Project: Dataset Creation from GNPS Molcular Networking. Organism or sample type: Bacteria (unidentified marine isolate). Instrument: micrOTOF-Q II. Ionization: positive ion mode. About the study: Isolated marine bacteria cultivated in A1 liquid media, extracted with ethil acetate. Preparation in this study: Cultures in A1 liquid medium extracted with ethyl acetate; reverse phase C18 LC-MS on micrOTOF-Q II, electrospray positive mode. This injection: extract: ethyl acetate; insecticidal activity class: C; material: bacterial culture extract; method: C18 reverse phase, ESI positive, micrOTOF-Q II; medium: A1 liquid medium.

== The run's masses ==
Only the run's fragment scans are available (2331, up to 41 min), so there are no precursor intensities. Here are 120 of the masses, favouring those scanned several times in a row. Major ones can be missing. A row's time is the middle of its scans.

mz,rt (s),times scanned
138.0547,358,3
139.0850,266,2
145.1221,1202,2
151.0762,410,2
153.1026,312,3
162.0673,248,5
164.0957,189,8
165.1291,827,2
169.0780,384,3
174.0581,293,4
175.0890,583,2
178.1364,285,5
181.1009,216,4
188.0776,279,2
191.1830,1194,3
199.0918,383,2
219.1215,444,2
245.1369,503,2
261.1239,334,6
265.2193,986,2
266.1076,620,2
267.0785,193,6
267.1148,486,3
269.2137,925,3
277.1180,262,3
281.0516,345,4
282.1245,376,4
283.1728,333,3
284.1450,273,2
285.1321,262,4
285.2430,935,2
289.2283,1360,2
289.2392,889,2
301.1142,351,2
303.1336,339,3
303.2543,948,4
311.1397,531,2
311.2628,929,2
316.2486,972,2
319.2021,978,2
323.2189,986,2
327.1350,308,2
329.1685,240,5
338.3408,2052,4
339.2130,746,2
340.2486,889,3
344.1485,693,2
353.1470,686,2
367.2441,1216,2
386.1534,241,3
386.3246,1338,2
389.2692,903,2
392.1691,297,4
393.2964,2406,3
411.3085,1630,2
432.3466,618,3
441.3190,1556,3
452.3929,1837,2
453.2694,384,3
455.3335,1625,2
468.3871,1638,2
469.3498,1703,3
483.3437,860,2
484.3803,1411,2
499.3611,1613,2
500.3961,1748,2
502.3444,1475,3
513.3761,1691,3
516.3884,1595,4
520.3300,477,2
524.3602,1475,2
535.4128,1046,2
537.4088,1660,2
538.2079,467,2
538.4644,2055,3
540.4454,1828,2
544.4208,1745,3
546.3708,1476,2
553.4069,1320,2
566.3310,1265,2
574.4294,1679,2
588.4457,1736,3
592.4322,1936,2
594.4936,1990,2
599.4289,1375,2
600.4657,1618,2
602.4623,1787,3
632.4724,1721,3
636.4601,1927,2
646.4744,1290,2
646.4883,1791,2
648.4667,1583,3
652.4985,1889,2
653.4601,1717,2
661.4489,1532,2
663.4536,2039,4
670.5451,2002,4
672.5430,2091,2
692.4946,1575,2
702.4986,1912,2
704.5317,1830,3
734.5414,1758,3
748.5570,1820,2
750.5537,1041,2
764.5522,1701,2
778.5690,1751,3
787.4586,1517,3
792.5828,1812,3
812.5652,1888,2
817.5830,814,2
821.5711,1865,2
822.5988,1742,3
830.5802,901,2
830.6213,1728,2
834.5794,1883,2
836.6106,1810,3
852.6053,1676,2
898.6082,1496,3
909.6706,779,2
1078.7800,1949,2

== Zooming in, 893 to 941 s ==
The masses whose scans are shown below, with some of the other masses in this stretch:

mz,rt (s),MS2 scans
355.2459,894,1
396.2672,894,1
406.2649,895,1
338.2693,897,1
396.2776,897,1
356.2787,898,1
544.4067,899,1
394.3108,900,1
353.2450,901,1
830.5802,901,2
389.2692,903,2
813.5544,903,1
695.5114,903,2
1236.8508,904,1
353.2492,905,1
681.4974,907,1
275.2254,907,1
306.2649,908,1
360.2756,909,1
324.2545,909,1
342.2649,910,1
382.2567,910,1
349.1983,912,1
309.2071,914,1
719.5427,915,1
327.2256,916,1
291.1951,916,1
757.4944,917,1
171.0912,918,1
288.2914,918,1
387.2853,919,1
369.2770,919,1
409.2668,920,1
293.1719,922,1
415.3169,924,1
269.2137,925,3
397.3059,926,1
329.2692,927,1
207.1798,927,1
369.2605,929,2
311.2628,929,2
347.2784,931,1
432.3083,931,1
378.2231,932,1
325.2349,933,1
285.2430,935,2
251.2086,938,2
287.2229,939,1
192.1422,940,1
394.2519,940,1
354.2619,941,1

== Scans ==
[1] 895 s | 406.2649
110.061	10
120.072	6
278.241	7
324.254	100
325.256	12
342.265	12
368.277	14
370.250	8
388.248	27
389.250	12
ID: Low-mass fragments fit 110.061 C6H8NO+. Formula: undetermined. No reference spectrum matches.

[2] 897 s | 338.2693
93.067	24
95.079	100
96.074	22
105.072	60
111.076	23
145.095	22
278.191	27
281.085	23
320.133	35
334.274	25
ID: Ion formula probably C20H36NO3+.

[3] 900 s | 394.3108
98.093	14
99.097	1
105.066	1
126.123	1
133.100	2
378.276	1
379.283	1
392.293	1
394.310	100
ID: Ion formula C27H40NO+; adduct and structure open.

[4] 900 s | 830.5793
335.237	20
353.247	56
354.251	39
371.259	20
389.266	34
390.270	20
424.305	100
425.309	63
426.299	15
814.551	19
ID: Tentatively 3-alpha-7-beta-12-keto, CC(CCC(=O)O)C1CCC2C3C(O)CC4CC(O)CCC4(C)C3CC(=O)C12C or a related isomer (C24H38O5, [2M+NH4]+). This ion alone may not settle the call.
Annotated peaks: 426.299 C27H40NO3+ | 425.309 C21H45O8+ | 424.305 C24H42NO5+ | 389.266 C24H37O4+ | 354.251 C16H36NO7+ | 353.247 C24H33O2+ | 335.237 C24H31O+

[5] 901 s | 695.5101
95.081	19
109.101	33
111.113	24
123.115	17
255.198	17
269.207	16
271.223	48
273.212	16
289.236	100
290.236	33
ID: Low-mass fragments fit 109.101 C8H13+. Formula: undetermined. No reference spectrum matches.

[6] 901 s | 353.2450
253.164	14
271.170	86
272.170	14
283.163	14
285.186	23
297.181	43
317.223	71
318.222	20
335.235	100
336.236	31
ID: Precursor loses H2O to 335.235, 2 H2O to 317.223, C4H8 to 297.181. Tentative formulas, best first: C19H33N2O4+, score 0.74. Top candidate: [M+H]+ of C19H32N2O4. Under C19H33N2O4+: fragment formulas: 335.235 C19H31N2O3+, 317.223 C19H29N2O2+, 297.181 C15H25N2O4+, 283.163 C14H23N2O4+, 271.170 C18H23O2+. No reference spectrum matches.

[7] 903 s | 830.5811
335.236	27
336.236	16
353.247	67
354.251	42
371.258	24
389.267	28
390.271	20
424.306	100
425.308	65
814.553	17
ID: Tentatively 3-alpha-7-beta-12-keto, CC(CCC(=O)O)C1CCC2C3C(O)CC4CC(O)CCC4(C)C3CC(=O)C12C or a related isomer (C24H38O5, [2M+NH4]+). This ion alone may not settle the call.
Annotated peaks: 425.308 C21H45O8+ | 424.306 C24H42NO5+ | 389.267 C24H37O4+ | 371.258 C24H35O3+ | 354.251 C16H36NO7+ | 353.247 C24H33O2+ | 336.236 C16H34NO6+ | 335.236 C24H31O+

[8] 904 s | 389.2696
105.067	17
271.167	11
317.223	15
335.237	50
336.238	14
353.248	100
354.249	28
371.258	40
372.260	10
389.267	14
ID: Elutes with scan 4, and the two masses fit one molecule, C24H38O5, as [2M+NH4]+ there and [M+H-H2O]+ here. That would make the ion C24H37O4+.
Annotated peaks: 389.267 precursor | 371.258 C24H35O3+ (loss of H2O) | 353.248 C24H33O2+ (loss of 2 H2O) | 335.237 C24H31O+ (loss of 3 H2O) | 317.223 C24H29+ | 271.167 C18H23O2+

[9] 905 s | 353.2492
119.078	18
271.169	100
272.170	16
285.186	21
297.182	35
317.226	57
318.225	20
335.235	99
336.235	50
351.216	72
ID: Ion formula probably C24H33O2+. Possibly formed in the source.
Annotated peaks: 335.235 C24H31O+ (loss of H2O) | 317.226 C24H29+ (loss of 2 H2O) | 297.182 C20H25O2+ (loss of C4H8) | 285.186 C19H25O2+ (loss of C5H8) | 271.169 C18H23O2+ (loss of C6H10)

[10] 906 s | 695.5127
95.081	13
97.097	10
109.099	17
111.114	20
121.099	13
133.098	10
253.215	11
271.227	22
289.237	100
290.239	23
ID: Low-mass fragments fit 111.114 C8H15+. Tentative formulas, best first: C42H73NaO4P+, score 0.11. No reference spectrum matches.

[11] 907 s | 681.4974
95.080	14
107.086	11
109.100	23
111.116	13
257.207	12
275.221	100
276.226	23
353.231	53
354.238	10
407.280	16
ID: Low-mass fragments fit 111.116 C8H15+, 107.086 C8H11+. Formula: undetermined. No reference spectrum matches.

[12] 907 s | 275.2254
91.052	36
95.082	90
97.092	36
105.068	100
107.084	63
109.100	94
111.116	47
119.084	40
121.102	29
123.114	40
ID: Low-mass fragments fit 111.116 C8H15+. Formula: undetermined. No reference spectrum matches.

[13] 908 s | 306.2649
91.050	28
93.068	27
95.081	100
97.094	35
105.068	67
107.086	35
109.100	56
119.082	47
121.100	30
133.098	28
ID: Ion formula probably C16H36NO4+. The call may need more than this one scan. Some main peaks are unassigned, so the spectrum may be mixed.

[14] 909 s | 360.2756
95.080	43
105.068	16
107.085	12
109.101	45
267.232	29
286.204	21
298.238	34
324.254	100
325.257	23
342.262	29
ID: C19H38NO5+; most likely C19H37NO5 as [M+H]+. No structure assigned.
Annotated peaks: 342.262 C19H36NO4+ (loss of H2O) | 324.254 C19H34NO3+ (loss of 2 H2O) | 298.238 C17H32NO3+ (loss of C2H6O2) | 267.232 C17H31O2+ (loss of C2H7NO3) | 109.101 C8H13+ | 107.085 C8H11+ | 105.068 C8H9+

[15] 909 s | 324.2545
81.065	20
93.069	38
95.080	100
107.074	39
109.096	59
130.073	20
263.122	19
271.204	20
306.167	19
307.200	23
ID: Ion formula probably C19H34NO3+. This ion alone may not settle the call. Some main peaks are unassigned, so the spectrum may be mixed.

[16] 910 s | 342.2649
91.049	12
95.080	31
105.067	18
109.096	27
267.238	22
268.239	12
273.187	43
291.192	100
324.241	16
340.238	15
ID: Ion formula probably C19H36NO4+. This scan alone may not settle the call. Some main peaks are unassigned, so the spectrum may be mixed.

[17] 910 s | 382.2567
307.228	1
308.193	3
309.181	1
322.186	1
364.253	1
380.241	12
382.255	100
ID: Appears at about the same time as scan 14, and the two masses fit one molecule, C19H37NO5, as [M+H]+ there and [M+Na]+ here. The ion is then C19H37NNaO5+.

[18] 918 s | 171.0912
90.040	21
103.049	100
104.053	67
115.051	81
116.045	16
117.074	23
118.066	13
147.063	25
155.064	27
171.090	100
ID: Ion formula probably C11H11N2+. This scan alone may not settle the call. Some main peaks are unassigned, so the spectrum may be mixed.

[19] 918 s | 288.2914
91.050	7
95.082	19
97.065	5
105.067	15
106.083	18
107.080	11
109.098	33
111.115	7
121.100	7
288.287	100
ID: Ion formula probably C17H38NO2+. This scan alone may not settle the call.

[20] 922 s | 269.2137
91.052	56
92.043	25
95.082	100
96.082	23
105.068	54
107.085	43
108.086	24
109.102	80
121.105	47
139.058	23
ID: Low-mass fragments fit 109.102 C8H13+. Formula: undetermined. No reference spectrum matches.

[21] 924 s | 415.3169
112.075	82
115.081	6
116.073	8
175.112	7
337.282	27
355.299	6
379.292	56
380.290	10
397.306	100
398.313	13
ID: Precursor loses H2O to 397.306, 2 H2O to 379.292. Tentative formulas, best first: C22H43N2O5+, score 0.77. Top candidate: [M+H]+ of C22H42N2O5. Under C22H43N2O5+: peaks explained: 397.306 C22H41N2O4+, 379.292 C22H39N2O3+, 337.282 C20H37N2O2+, 175.112 C12H15O+, 112.075 C6H10NO+. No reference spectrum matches.

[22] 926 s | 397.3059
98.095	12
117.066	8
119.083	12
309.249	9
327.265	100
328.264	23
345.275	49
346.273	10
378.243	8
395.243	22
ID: Low-mass fragments fit 98.095 C6H12N+. Tentative formulas, best first: C22H41N2O4+, score 0.48. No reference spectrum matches.

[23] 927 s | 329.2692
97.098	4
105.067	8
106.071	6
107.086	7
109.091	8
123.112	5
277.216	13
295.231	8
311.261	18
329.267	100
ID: Low-mass fragments fit 107.086 C8H11+. Formula: undetermined. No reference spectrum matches.

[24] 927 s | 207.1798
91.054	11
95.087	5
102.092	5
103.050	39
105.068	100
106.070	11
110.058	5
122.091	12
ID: Tentative formulas, best first: C8H23N4O2+, score 0.14. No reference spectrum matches.

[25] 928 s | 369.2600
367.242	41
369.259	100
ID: Tentative formulas, best first: C28H33+, score 0.29. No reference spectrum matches.

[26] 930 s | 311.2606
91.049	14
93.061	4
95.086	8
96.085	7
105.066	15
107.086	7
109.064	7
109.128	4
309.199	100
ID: Low-mass fragments fit 107.086 C8H11+, 95.086 C7H11+. Formula: undetermined. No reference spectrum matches.

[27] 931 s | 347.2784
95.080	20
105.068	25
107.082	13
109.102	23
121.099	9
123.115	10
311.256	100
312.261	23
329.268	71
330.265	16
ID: Ion formula probably C19H39O5+.
Annotated peaks: 329.268 C19H37O4+ (loss of H2O) | 311.256 C19H35O3+ (loss of 2 H2O) | 123.115 C9H15+ | 121.099 C9H13+ | 109.102 C8H13+ | 105.068 C8H9+

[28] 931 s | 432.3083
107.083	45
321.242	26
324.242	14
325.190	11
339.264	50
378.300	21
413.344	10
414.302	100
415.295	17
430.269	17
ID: Ion formula probably C26H42NO4+.
Annotated peaks: 414.302 C26H40NO3+ (loss of H2O) | 378.300 C23H40NO3+ (loss of C3H2O) | 339.264 C24H35O+ (loss of C2H7NO3) | 321.242 C20H33O3+ | 107.083 C8H11+

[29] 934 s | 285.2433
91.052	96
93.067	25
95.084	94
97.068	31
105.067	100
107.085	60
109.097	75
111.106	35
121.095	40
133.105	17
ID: Ion formula probably C17H33O3+. Some main peaks are unassigned, so the spectrum may be mixed.

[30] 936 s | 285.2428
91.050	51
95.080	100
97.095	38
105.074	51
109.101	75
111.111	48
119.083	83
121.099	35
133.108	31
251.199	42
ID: Ion formula probably C17H33O3+. Some main peaks are unassigned, so the spectrum may be mixed.

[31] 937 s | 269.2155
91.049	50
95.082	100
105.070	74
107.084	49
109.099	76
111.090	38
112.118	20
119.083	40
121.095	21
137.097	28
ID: Low-mass fragments fit 121.095 C4H13N2O2+. Formula: undetermined. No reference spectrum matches.

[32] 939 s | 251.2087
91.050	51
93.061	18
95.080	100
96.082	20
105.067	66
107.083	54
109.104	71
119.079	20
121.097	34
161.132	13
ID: Formula: undetermined. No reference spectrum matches.

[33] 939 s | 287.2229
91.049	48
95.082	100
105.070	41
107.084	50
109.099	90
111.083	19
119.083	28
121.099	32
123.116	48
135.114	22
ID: C16H31O4+; most likely C16H30O4 as [M+H]+. No structure assigned. Some main peaks are unassigned, so the spectrum may be mixed.

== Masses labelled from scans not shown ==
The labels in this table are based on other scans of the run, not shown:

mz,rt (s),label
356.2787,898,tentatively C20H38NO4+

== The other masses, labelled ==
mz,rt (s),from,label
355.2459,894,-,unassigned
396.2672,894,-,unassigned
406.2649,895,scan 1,unassigned
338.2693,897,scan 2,tentatively C20H36NO3+
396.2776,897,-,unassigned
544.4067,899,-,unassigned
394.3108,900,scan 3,probably C27H40NO+
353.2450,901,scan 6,unassigned
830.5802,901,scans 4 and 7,"tentatively 3-alpha-7-beta-12-keto or an isomer, C24H38O5 [2M+NH4]+"
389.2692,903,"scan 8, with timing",probably [M+H-H2O]+ of the molecule that gives 830.5802 (tentatively 3-alpha-7-beta-12-keto or an isomer)
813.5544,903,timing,probably [2M+H]+ of the molecule that gives 830.5802 (tentatively 3-alpha-7-beta-12-keto or an isomer)
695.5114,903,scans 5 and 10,unassigned
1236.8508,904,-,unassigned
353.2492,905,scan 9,tentatively C24H33O2+
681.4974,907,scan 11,unassigned
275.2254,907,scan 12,unassigned
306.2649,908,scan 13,tentatively C16H36NO4+ (the spectrum may be mixed)
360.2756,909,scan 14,probably C19H37NO5 [M+H]+
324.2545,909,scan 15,tentatively C19H34NO3+ (the spectrum may be mixed)
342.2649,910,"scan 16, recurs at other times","tentatively C19H36NO4+ (the spectrum may be mixed) (perhaps background, or a peak's tail)"
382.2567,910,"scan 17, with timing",probably [M+Na]+ of the molecule that gives 360.2756 (C19H37NO5)
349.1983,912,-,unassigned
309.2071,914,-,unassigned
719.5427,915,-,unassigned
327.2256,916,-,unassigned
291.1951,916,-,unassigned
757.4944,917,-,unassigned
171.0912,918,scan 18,tentatively C11H11N2+ (the spectrum may be mixed)
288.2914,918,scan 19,tentatively C17H38NO2+
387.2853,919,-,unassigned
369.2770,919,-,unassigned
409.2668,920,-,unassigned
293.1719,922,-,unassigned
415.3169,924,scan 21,unassigned
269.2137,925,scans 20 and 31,unassigned
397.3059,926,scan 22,unassigned
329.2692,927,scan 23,unassigned
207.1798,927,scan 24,unassigned
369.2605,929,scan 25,unassigned
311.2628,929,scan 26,unassigned
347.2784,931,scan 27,tentatively C19H39O5+
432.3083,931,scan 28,tentatively C26H42NO4+
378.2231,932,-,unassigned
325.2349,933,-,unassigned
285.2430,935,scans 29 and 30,tentatively C17H33O3+ (the spectrum may be mixed)
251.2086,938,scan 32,unassigned
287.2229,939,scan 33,probably C16H30O4 [M+H]+ (the spectrum may be mixed)
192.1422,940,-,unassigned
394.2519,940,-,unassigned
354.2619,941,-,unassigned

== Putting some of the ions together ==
- At 901 s, 3 masses probably come from one molecule, tentatively 3-alpha-7-beta-12-keto or an isomer (C24H38O5): 830.5802 [2M+NH4]+, 389.2692 [M+H-H2O]+ and 813.5544 [2M+H]+.
- At 909 s, 2 masses probably come from one molecule, C19H37NO5: 360.2756 [M+H]+ and 382.2567 [M+Na]+.